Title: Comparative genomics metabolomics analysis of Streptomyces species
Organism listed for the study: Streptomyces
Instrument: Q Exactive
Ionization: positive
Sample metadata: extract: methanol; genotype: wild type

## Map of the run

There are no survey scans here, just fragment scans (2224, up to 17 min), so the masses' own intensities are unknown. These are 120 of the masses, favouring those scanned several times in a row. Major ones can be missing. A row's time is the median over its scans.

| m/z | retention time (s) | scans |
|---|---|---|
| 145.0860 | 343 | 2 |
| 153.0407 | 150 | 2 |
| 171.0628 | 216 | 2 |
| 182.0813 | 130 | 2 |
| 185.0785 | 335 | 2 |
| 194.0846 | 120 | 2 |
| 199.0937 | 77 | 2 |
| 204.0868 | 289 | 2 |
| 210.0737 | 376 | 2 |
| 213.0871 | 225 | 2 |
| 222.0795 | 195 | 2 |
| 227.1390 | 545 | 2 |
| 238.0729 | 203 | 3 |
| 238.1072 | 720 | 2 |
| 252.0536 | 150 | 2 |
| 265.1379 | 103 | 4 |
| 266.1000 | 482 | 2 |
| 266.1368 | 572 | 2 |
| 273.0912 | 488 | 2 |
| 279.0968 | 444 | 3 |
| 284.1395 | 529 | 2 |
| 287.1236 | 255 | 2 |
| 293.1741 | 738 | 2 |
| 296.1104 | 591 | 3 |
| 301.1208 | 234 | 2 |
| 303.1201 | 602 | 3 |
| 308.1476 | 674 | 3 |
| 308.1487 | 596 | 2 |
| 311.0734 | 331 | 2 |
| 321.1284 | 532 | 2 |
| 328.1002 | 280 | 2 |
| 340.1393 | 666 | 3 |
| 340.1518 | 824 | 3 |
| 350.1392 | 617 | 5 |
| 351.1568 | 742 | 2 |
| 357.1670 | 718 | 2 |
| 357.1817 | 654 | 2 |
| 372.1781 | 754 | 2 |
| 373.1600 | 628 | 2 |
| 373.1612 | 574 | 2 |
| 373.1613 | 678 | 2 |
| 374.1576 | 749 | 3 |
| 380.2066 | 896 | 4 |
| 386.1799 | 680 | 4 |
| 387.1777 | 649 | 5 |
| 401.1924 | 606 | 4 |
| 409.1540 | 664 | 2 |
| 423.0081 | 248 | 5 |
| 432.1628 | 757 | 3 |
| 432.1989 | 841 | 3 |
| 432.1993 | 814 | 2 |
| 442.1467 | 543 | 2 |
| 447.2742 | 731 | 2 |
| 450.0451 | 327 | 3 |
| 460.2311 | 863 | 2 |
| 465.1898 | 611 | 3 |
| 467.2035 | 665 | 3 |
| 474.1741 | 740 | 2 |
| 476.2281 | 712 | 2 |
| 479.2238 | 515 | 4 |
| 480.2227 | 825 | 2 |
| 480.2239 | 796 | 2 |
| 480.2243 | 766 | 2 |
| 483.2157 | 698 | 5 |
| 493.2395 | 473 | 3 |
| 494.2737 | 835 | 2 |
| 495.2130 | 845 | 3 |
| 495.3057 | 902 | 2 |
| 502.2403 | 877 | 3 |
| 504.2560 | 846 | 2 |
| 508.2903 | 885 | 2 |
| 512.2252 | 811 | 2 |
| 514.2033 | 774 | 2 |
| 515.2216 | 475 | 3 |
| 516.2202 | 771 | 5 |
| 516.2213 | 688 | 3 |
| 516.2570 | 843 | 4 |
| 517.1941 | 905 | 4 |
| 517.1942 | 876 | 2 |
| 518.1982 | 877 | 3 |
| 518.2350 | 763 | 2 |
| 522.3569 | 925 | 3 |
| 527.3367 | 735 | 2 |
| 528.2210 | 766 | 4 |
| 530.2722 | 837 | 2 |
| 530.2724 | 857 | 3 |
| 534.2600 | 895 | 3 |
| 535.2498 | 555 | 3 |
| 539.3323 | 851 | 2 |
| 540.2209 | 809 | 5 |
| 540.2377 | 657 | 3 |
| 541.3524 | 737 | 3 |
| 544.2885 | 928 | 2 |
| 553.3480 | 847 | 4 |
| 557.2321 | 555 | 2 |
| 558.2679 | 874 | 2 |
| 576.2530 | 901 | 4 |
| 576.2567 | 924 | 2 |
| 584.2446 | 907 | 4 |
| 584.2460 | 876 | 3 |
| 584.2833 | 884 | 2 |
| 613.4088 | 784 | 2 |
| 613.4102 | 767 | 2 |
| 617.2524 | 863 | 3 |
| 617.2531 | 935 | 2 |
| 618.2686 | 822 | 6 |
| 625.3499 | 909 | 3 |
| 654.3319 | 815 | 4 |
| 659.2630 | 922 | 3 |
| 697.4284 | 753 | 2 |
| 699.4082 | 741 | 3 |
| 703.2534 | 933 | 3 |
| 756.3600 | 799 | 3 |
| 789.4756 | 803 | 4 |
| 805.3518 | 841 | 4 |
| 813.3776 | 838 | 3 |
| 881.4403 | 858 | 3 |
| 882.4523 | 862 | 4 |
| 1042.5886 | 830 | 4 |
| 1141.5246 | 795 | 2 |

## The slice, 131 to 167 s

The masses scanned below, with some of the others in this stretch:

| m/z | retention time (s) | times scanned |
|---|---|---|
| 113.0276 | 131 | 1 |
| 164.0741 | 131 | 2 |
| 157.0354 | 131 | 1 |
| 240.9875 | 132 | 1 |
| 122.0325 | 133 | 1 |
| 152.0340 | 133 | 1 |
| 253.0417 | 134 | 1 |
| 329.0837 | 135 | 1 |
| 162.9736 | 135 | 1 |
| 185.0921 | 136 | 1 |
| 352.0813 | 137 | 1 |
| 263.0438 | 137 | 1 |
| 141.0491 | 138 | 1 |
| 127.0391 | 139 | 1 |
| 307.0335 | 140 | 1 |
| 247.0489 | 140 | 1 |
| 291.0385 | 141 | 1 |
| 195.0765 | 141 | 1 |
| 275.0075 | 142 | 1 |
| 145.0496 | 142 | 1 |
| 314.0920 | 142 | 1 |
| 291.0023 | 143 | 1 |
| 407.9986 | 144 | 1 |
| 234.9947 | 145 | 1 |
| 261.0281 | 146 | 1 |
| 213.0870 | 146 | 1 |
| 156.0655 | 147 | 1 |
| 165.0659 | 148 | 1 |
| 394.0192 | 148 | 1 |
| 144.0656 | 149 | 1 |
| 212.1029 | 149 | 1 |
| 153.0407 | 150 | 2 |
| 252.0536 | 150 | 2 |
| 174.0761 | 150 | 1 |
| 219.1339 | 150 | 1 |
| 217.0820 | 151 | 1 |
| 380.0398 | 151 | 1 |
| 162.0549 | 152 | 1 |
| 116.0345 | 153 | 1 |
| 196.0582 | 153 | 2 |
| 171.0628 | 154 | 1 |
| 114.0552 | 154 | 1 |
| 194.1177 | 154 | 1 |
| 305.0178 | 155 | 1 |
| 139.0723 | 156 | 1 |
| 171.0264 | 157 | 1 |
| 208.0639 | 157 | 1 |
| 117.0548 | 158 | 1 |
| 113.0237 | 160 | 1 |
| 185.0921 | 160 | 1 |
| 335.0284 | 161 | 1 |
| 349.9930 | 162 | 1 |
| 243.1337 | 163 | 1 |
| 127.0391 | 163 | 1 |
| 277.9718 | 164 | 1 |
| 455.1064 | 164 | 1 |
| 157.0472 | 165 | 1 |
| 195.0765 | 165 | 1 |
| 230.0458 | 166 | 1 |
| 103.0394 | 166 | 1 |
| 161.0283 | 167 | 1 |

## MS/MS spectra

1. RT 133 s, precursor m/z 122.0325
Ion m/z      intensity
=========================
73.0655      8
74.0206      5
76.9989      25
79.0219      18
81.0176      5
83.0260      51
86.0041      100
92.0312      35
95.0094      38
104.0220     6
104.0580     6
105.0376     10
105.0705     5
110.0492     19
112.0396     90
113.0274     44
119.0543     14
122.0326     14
No formula scored well. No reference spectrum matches.

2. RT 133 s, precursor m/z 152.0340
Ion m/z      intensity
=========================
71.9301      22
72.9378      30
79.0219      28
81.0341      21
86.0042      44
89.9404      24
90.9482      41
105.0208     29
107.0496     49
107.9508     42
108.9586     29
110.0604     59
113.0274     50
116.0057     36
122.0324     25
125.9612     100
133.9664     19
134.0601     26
Fragments with one fitting formula: 81.0341 C5H5O+. No formula scored well. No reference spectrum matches.

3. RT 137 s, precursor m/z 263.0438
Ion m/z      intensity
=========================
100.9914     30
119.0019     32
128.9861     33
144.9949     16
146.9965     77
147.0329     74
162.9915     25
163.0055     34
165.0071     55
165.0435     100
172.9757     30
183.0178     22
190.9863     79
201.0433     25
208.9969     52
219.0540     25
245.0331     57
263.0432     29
Precursor loses H2O to 245.0331, CO2 to 219.0540, C6H10O5 to 100.9914. No formula scored well. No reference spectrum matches.

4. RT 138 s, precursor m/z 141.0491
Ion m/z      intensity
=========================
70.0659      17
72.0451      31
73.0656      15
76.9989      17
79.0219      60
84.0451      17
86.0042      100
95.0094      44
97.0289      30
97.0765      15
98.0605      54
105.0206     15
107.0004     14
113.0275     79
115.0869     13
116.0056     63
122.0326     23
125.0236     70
No formula scored well. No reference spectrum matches.

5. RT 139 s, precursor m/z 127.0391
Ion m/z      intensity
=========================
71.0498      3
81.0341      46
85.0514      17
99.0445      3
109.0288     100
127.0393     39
Composition C6H7O3+; not identified further.
Assigned peaks: 127.0393 C6H7O3+ precursor | 109.0288 C6H5O2+ (loss of H2O) | 81.0341 C5H5O+ (loss of CH2O2)

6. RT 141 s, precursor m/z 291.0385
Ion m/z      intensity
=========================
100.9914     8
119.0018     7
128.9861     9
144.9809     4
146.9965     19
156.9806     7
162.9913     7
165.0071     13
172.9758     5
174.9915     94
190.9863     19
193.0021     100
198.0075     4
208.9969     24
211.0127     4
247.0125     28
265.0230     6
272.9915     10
Reads as metal adduct ion.

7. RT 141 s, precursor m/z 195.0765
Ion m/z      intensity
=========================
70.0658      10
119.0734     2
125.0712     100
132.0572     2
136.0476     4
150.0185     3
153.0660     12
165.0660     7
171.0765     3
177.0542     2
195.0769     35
Composition C9H11N2O3+; not identified further.
Assigned peaks: 195.0769 C9H11N2O3+ precursor | 165.0660 C8H9N2O2+ (loss of CH2O) | 153.0660 C7H9N2O2+ (loss of C2H2O) | 125.0712 C6H9N2O+ (loss of C3H2O2) | 70.0658 C4H8N+

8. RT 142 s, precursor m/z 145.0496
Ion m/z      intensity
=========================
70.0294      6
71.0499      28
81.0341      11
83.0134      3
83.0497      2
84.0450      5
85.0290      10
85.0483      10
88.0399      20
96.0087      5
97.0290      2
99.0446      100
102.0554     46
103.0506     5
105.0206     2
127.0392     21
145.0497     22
Composition C6H9O4+; not identified further.
Assigned peaks: 145.0497 C6H9O4+ precursor | 127.0392 C6H7O3+ (loss of H2O) | 99.0446 C5H7O2+ (loss of CH2O2) | 85.0290 C4H5O2+ (loss of C2H4O2) | 81.0341 C5H5O+ (loss of CH2O2 + H2O) | 71.0499 C4H7O+ (loss of C2H2O3)

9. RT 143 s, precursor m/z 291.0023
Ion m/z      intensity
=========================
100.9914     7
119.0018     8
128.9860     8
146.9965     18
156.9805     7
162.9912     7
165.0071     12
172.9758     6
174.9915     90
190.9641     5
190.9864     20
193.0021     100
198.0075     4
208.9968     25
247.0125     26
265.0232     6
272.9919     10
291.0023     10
Precursor loses H2O to 272.9919, CO2 to 247.0125. No formula scored well. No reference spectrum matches.

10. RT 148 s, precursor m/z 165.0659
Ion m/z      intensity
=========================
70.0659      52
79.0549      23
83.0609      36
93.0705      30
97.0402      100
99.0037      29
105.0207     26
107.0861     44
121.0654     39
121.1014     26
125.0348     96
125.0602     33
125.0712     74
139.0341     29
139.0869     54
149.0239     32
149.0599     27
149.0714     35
Best ion formula, uncertain: C8H9N2O2+. Possibly formed in the source.
Assigned peaks: 125.0602 C7H9O2+ (loss of CN2) | 125.0348 C5H5N2O2+ (loss of C3H4) | 97.0402 C4H5N2O+ (loss of C4H4O) | 93.0705 C7H9+ (loss of CN2O2) | 83.0609 C4H7N2+ (loss of C4H2O2) | 79.0549 C6H7+ (loss of C2H2N2O2)

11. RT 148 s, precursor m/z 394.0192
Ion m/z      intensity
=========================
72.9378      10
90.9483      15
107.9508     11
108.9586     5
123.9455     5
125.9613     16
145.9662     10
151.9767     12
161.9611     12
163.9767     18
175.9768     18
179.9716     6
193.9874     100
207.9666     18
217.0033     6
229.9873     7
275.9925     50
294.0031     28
Ranked ion formulas (unconfirmed): C11H12N3O11S+, score 0.09. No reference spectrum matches.

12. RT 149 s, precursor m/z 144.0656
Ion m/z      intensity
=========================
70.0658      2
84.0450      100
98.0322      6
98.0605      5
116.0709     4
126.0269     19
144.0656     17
Composition C6H10NO3+; not identified further.
Assigned peaks: 144.0656 C6H10NO3+ precursor | 116.0709 C5H10NO2+ (loss of CO) | 98.0605 C5H8NO+ (loss of CH2O2) | 84.0450 C4H6NO+ (loss of C2H4O2)

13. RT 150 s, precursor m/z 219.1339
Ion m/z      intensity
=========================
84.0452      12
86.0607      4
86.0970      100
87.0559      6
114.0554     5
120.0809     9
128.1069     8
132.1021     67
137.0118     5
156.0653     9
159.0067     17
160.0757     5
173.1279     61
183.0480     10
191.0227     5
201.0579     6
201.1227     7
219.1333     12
Tentatively Serylleucine, CC(C)CC(NC(=O)C(N)CO)C(=O)O or a related isomer (C9H18N2O4, [M+H]+). Class: Carboxylic acids and derivatives.
Assigned peaks: 219.1333 C9H19N2O4+ precursor | 173.1279 C8H17N2O2+ (loss of CH2O2) | 156.0653 C7H10NO3+ | 132.1021 C6H14NO2+ (loss of C3H5NO2) | 128.1069 C7H14NO+ (loss of C2H5NO3) | 120.0809 C8H10N+ | 114.0554 C5H8NO2+ | 87.0559 C3H7N2O+ | 86.0970 C5H12N+ | 86.0607 C4H8NO+ | 84.0452 C4H6NO+

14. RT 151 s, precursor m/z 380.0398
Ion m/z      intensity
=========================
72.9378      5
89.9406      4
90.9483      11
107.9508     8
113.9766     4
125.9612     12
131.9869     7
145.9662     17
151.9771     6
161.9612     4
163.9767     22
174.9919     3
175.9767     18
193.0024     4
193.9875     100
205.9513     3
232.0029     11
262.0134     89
Reads as inorganic or metal-containing ion.

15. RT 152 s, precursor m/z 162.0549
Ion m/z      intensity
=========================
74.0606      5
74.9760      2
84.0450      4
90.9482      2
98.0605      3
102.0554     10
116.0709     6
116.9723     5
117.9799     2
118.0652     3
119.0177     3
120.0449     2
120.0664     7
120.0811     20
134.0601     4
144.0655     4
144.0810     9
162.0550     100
Best ion formula, uncertain: C9H8NO2+.

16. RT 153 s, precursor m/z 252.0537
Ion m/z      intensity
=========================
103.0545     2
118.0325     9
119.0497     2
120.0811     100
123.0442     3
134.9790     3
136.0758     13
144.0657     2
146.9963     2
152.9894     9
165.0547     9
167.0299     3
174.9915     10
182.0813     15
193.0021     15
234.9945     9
C8H14NO6S+; most likely C8H13NO6S as [M+H]+. No structure assigned. Class: Carboxylic acids and derivatives. This scan alone may not settle the call.
Candidates for C8H13NO6S [M+H]+, with the chance of each: COC(=O)CC(SCC(N)C(=O)O)C(=O)O: 10% | COC(=O)C(CC(=O)O)SCC(N)C(=O)O: 8% | not listed: 82%
Assigned peaks: 136.0758 C8H10NO+ | 120.0811 C8H10N+ | 118.0325 C4H8NOS+

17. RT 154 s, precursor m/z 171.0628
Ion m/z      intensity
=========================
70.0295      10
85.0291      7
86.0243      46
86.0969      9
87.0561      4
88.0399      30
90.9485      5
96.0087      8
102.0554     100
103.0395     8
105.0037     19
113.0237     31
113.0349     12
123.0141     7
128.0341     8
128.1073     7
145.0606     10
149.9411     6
Fragments with one fitting formula: 128.0341 C5H6NO3+, 113.0349 C4H5N2O2+, 113.0237 C5H5O3+, 103.0395 C4H7O3+, 102.0554 C4H8NO2+, 96.0087 C4H2NO2+. No formula scored well. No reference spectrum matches.

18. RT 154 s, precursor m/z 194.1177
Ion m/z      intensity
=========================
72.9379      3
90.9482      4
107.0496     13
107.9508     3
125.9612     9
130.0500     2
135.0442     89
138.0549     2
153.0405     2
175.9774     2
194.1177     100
Composition C11H16NO2+; not identified further. This scan alone may not settle the call.
Assigned peaks: 194.1177 C11H16NO2+ precursor | 135.0442 C8H7O2+ (loss of C3H9N) | 107.0496 C7H7O+ (loss of C4H9NO)

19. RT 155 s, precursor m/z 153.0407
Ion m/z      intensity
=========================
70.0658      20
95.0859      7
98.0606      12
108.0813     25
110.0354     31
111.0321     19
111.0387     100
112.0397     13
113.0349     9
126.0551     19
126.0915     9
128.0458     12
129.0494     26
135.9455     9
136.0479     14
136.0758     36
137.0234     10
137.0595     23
C5H5N4O2+; most likely C5H4N4O2 as [M+H]+. No structure assigned. Some main peaks are unassigned, so the spectrum may be mixed.

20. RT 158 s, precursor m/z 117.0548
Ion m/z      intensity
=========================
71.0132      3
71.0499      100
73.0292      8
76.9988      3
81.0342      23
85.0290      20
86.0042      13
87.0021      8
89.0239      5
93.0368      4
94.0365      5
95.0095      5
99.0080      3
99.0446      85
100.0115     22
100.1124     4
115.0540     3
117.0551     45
C5H9O3+; most likely C5H8O3 as [M+H]+. No structure assigned.
Assigned peaks: 117.0551 C5H9O3+ precursor | 99.0446 C5H7O2+ (loss of H2O) | 89.0239 C3H5O3+ (loss of C2H4) | 85.0290 C4H5O2+ (loss of CH4O) | 81.0342 C5H5O+ (loss of 2 H2O) | 73.0292 C3H5O2+ (loss of C2H4O) | 71.0499 C4H7O+ (loss of CH2O2)

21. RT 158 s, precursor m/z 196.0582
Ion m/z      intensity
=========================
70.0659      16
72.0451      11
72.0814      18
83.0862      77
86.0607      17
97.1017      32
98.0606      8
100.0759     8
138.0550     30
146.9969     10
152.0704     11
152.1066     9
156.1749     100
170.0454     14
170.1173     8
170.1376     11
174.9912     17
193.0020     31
Best ion formula, uncertain: C7H11NNaO4+. Another ion of the same compound would help confirm this. Some main peaks are unassigned, so the spectrum may be mixed.

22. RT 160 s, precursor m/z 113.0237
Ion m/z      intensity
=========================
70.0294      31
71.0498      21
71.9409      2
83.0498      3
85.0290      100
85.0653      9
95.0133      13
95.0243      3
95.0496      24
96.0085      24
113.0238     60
Best ion formula, uncertain: C5H5O3+.
Assigned peaks: 113.0238 C5H5O3+ precursor | 95.0133 C5H3O2+ (loss of H2O) | 85.0290 C4H5O2+ (loss of CO)

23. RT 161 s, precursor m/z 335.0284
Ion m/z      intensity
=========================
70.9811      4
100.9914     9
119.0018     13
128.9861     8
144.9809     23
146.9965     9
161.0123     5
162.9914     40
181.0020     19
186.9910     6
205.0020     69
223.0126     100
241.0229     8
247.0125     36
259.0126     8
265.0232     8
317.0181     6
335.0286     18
Reads as metal adduct ion.

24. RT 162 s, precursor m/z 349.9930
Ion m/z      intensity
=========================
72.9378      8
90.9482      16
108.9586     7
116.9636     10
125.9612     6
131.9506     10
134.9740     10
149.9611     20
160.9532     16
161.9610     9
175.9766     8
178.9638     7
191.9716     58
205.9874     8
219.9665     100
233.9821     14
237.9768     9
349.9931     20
Reads as inorganic or metal-containing ion.

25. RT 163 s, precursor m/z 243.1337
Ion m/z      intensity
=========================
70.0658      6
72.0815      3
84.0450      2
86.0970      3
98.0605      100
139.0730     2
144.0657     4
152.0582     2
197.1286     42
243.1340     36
C11H19N2O4+; most likely C11H18N2O4 as [M+H]+. No structure assigned. Class: Carboxylic acids and derivatives.
Candidates for C11H18N2O4 [M+H]+, with the chance of each: CC(C)C(NC(=O)CN1CCCC1=O)C(=O)O: 8% | CC(C)C(NC(=O)C1CCCN1C=O)C(=O)O (in silico): 5% | not listed: 87%
Assigned peaks: 243.1340 C11H19N2O4+ precursor | 197.1286 C10H17N2O2+ (loss of CH2O2) | 144.0657 C6H10NO3+ (loss of C5H9NO) | 98.0605 C5H8NO+ | 70.0658 C4H8N+

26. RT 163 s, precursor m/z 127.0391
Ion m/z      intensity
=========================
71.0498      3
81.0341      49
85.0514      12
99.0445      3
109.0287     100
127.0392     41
Composition C6H7O3+; not identified further.
Assigned peaks: 127.0392 C6H7O3+ precursor | 109.0287 C6H5O2+ (loss of H2O) | 81.0341 C5H5O+ (loss of CH2O2)

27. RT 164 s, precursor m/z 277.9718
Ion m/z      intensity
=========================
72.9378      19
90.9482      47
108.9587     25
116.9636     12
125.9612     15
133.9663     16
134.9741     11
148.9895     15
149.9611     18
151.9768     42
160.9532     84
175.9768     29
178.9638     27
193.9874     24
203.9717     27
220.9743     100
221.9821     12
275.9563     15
Reads as inorganic or metal-containing ion.

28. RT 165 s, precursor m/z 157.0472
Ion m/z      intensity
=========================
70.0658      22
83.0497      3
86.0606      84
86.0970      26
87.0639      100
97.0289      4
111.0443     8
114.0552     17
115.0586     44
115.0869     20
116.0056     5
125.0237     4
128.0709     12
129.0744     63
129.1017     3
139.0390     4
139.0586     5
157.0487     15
No formula scored well. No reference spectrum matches.

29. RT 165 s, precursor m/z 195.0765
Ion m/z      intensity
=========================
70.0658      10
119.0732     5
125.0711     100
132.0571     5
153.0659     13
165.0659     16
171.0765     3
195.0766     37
Composition C9H11N2O3+; not identified further.
Assigned peaks: 195.0766 C9H11N2O3+ precursor | 165.0659 C8H9N2O2+ (loss of CH2O) | 153.0659 C7H9N2O2+ (loss of C2H2O) | 125.0711 C6H9N2O+ (loss of C3H2O2) | 70.0658 C4H8N+

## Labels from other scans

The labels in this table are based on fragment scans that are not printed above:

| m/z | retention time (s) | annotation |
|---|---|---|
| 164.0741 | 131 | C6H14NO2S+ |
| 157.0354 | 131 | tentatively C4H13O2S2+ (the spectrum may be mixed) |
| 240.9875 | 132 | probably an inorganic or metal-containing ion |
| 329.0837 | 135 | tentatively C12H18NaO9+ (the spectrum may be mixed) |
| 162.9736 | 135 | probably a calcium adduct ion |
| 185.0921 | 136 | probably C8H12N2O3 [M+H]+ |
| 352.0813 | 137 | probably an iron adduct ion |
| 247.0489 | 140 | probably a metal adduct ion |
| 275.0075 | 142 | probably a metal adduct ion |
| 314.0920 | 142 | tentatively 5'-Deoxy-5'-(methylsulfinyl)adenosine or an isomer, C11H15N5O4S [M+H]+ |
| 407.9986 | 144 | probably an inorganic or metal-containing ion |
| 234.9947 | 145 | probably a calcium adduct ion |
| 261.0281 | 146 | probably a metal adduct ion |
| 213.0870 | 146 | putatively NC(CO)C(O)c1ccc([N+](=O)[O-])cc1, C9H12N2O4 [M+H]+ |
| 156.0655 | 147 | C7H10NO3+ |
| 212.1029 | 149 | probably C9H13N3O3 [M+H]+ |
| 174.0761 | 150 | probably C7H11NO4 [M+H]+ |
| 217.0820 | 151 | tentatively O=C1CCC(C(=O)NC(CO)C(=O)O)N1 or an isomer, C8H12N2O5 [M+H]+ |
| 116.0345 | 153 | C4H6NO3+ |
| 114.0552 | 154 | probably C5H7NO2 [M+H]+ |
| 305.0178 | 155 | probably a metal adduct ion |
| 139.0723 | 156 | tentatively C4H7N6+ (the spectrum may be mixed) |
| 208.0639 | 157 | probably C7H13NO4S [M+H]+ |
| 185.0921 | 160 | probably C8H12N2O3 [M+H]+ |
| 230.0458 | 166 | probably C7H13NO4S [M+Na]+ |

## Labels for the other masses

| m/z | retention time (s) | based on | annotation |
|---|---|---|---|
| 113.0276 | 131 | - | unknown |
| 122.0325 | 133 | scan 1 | unknown |
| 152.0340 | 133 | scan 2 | unknown |
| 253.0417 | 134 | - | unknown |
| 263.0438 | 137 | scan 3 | unknown |
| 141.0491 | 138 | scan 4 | unknown |
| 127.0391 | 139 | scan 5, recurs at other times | C6H7O3+ (perhaps background, or a peak's tail) |
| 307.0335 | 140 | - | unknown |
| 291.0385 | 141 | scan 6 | probably a metal adduct ion |
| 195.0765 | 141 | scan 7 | C9H11N2O3+ |
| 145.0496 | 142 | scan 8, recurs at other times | C6H9O4+ (perhaps background, or a peak's tail) |
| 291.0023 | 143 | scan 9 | unknown |
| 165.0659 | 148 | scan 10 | tentatively C8H9N2O2+ |
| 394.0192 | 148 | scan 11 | unknown |
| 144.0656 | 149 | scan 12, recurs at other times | C6H10NO3+ (perhaps background, or a peak's tail) |
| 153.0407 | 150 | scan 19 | probably C5H4N4O2 [M+H]+ (the spectrum may be mixed) |
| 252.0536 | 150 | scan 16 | probably C8H13NO6S [M+H]+ |
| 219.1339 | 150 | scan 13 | tentatively Serylleucine or an isomer, C9H18N2O4 [M+H]+ |
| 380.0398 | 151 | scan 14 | probably an inorganic or metal-containing ion |
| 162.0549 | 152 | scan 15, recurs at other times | tentatively C9H8NO2+ (perhaps background, or a peak's tail) |
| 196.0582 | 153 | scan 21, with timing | probably [M+Na]+ of the molecule that gives 174.0761 (C7H11NO4) |
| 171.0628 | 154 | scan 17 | unknown |
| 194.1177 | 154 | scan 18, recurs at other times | probably C11H16NO2+ (perhaps background, or a peak's tail) |
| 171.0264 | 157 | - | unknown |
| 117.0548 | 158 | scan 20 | probably C5H8O3 [M+H]+ |
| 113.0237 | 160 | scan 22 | tentatively C5H5O3+ |
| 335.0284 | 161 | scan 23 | probably a metal adduct ion |
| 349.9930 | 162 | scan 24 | probably an inorganic or metal-containing ion |
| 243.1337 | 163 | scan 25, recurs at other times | probably C11H18N2O4 [M+H]+ (perhaps background, or a peak's tail) |
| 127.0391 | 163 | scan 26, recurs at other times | C6H7O3+ (perhaps background, or a peak's tail) |
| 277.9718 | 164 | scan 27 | probably an inorganic or metal-containing ion |
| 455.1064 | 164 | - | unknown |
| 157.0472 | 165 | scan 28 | unknown |
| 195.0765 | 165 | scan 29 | C9H11N2O3+ |
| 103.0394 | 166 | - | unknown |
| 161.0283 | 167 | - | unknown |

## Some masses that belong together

- At 150 s, 2 masses probably come from one molecule, C7H11NO4: 174.0761 [M+H]+ and 196.0582 [M+Na]+.